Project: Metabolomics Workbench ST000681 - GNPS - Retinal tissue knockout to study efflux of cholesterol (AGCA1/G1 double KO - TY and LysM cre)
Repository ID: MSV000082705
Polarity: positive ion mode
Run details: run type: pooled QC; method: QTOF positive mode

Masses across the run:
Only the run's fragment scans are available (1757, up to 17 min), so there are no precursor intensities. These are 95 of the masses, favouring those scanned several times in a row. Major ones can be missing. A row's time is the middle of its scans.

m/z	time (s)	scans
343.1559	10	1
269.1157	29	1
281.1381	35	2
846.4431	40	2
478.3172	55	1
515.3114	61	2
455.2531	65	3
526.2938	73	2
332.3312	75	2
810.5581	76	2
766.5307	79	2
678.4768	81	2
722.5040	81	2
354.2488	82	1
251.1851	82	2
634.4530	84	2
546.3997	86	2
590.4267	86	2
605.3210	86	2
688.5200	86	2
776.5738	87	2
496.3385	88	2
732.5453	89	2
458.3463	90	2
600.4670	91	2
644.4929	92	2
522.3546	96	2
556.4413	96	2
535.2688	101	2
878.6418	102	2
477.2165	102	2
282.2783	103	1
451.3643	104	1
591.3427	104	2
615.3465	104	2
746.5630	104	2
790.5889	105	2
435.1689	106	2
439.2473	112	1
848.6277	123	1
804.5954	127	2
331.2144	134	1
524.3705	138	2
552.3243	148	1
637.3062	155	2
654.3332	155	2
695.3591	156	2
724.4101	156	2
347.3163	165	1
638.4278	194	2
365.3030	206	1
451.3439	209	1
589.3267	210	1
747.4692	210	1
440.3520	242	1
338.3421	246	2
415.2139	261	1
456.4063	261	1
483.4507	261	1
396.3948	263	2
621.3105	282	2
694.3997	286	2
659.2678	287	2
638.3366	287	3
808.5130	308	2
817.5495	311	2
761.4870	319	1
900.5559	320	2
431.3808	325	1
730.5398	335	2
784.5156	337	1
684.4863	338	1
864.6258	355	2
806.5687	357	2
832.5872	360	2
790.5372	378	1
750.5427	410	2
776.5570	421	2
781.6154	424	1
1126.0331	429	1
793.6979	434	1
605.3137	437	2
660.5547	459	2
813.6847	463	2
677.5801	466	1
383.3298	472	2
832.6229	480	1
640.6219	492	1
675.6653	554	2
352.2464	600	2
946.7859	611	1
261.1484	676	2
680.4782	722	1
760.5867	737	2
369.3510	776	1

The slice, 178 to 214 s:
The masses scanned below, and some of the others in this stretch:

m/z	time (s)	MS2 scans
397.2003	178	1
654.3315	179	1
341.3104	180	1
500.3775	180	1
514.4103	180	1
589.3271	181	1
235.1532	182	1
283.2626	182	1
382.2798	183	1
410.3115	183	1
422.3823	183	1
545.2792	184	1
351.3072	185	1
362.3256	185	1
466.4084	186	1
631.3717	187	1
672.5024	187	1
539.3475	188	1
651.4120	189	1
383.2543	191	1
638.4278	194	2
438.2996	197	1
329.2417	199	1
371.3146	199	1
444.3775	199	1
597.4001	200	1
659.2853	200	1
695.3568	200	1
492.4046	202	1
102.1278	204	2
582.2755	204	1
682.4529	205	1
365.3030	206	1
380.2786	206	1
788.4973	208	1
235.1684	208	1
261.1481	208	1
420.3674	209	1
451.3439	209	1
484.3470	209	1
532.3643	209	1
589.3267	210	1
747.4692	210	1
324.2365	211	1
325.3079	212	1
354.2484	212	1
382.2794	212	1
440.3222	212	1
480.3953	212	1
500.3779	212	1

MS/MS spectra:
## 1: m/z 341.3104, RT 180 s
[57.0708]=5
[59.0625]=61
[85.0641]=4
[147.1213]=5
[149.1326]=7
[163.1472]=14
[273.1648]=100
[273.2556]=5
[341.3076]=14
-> Not annotated.

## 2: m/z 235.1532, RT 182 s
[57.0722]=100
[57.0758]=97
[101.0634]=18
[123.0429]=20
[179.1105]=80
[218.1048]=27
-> Best ion formula, uncertain: C11H23O5+. The call may need more than this one scan.

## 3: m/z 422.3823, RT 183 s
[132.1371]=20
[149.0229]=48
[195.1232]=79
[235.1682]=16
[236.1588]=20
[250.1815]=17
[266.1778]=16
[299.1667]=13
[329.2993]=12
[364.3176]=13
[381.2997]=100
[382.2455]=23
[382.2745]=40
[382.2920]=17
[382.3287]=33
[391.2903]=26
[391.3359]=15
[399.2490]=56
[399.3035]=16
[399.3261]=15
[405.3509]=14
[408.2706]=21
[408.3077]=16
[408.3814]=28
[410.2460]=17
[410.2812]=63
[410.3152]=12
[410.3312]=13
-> By mass alone: 132.1371 C7H18NO+.

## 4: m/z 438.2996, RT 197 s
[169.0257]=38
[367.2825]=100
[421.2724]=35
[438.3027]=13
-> Losses from the precursor: NH3 to 421.2724. Candidate ion formulas, none certain: C21H45NO6P+ 0.30.

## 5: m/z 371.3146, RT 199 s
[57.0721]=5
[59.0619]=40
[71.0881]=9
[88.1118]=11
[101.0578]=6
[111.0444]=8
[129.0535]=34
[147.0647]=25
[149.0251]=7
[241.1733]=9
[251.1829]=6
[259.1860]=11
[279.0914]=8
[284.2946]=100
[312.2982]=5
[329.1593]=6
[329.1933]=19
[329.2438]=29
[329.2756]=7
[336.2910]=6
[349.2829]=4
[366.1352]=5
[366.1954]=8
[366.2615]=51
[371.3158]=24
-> Ion formula C22H43O4+; adduct and structure open. A better scan would help confirm this.

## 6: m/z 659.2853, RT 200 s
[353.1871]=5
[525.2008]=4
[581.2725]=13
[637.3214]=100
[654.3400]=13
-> Best ion formula, uncertain: C33H50NaO8P2+. Some main peaks are unassigned, so the spectrum may be mixed.

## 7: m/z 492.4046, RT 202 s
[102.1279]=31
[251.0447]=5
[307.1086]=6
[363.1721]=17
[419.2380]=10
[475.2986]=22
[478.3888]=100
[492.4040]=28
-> By mass alone: 102.1279 C6H16N+. Candidate ion formulas, none certain: C30H54NO4+ 0.34.

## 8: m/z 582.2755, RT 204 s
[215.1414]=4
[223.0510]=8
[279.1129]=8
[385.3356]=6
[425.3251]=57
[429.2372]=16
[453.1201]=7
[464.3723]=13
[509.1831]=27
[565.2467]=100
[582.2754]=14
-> Best ion formula, uncertain: C29H46NO7P2+.
Annotated peaks: 582.2754 precursor; 565.2467 C29H43O7P2+ (loss of NH3); 509.1831 C25H35O7P2+ (loss of C4H11N); 453.1201 C21H27O7P2+; 223.0510 C11H12O3P+; 215.1414 C15H19O+

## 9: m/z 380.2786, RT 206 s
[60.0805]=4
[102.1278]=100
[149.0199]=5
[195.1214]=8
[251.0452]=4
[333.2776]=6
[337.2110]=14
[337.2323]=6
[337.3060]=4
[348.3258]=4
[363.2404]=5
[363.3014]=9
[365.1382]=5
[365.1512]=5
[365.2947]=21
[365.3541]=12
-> Best ion formula, uncertain: C22H38NO4+.
Annotated peaks: 102.1278 C6H16N+; 60.0805 C3H10N+

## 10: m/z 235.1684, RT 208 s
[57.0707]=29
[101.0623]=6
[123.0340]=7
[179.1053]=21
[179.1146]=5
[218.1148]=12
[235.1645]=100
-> Losses from the precursor: C4H8 to 179.1053. By mass alone: 57.0707 C4H9+.

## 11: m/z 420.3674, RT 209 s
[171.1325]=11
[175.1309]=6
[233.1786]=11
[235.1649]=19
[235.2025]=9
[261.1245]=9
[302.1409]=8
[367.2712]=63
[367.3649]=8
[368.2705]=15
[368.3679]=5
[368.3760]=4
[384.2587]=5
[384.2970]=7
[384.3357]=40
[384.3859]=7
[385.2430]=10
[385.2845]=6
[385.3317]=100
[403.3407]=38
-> Best ion formula, uncertain: C23H50NO5+.

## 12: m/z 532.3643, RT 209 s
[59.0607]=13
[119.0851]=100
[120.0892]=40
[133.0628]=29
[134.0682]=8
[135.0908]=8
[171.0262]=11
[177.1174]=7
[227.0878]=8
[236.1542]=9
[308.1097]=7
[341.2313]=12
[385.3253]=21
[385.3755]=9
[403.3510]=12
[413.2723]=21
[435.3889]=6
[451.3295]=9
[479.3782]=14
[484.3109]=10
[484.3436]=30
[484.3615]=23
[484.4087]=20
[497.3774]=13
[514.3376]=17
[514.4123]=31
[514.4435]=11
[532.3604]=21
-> Losses from the precursor: CH4S to 484.3615. By mass alone: 135.0908 C8H11N2+, 119.0851 C9H11+, 59.0607 C2H7N2+.

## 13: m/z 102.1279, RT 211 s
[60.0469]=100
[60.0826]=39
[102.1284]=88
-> Best ion formula, uncertain: C6H16N+. Some main peaks are unassigned, so the spectrum may be mixed.

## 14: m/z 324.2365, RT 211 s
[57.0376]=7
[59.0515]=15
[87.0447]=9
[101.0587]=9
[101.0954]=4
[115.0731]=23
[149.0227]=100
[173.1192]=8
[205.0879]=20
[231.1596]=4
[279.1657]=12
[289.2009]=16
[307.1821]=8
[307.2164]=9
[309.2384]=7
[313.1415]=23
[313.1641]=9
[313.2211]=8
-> Best ion formula, uncertain: C15H34NO6+. A better scan would help confirm this.

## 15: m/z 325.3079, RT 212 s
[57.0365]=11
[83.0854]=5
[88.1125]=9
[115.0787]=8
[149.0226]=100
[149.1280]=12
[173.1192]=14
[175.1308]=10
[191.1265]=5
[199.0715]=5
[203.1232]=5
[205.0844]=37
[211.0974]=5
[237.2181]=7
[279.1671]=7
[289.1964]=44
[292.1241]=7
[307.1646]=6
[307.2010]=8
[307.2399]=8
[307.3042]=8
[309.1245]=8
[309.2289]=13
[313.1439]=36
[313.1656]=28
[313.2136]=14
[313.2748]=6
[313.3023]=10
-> By mass alone: 88.1125 C5H14N+, 83.0854 C6H11+.

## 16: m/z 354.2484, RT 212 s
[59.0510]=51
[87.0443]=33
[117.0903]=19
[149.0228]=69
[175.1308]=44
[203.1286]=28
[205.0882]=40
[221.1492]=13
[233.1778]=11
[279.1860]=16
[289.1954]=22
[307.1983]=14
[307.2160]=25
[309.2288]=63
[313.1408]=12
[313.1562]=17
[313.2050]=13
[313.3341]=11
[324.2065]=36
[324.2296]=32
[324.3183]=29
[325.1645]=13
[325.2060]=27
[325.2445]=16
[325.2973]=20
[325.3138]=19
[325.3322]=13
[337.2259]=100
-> Ion formula C16H36NO7+; adduct and structure open. A better scan would help confirm this. Some main peaks are unassigned, so the spectrum may be mixed.

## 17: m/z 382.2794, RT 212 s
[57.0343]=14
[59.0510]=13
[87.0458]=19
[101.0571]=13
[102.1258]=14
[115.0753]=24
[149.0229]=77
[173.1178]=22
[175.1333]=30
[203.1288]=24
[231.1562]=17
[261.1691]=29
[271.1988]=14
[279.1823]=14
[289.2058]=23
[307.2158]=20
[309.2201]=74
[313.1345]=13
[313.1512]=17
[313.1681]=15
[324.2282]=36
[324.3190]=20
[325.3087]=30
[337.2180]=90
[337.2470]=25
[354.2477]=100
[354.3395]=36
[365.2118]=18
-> Losses from the precursor: C2H4 to 354.2477. By mass alone: 173.1178 C9H17O3+, 57.0343 C3H5O+.

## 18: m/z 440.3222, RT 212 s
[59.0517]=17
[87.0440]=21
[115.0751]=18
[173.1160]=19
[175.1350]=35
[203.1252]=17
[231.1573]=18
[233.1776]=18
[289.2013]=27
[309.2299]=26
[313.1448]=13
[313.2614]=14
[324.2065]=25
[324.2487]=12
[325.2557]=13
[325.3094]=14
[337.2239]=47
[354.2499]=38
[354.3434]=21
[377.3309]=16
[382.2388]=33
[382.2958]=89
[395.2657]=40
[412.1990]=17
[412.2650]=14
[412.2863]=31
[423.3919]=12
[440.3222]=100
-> Losses from the precursor: C2H7N to 395.2657. By mass alone: 87.0440 C4H7O2+.

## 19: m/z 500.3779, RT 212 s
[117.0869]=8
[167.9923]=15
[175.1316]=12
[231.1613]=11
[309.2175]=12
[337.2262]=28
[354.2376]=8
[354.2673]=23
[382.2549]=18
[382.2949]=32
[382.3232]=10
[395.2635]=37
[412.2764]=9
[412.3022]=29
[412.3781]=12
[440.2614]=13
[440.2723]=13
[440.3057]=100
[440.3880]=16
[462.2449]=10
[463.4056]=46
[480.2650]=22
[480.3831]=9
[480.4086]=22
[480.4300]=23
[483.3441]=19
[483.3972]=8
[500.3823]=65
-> Best ion formula, uncertain: C24H54NO9+. The call may need more than this one scan. Some main peaks are unassigned, so the spectrum may be mixed.

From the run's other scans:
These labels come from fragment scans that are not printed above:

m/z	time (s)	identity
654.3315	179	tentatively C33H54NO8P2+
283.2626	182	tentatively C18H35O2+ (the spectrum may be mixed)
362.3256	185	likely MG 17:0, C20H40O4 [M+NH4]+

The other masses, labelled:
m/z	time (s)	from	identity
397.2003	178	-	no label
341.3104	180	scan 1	no label
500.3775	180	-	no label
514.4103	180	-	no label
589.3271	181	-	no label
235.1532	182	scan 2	tentatively C11H23O5+
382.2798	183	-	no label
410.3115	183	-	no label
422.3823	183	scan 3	no label
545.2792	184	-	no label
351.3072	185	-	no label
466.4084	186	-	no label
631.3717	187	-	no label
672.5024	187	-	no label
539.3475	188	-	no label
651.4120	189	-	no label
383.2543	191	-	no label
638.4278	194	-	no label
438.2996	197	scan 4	no label
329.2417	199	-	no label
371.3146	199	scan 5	probably C22H43O4+
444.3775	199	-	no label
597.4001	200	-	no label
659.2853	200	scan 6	tentatively C33H50NaO8P2+ (the spectrum may be mixed)
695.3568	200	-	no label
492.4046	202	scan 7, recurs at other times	no label (perhaps background, or a peak's tail)
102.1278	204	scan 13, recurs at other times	tentatively C6H16N+ (the spectrum may be mixed) (perhaps background, or a peak's tail)
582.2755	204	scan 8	tentatively C29H46NO7P2+
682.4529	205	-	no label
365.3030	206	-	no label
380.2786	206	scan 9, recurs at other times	tentatively C22H38NO4+ (perhaps background, or a peak's tail)
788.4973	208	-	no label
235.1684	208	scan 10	no label
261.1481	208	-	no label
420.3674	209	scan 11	tentatively C23H50NO5+
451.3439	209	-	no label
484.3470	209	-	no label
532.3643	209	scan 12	no label
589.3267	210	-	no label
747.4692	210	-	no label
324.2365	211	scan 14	tentatively C15H34NO6+
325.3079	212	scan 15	no label
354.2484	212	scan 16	probably C16H36NO7+ (the spectrum may be mixed)
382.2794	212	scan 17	no label
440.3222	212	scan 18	no label
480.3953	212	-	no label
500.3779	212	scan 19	tentatively C24H54NO9+ (the spectrum may be mixed)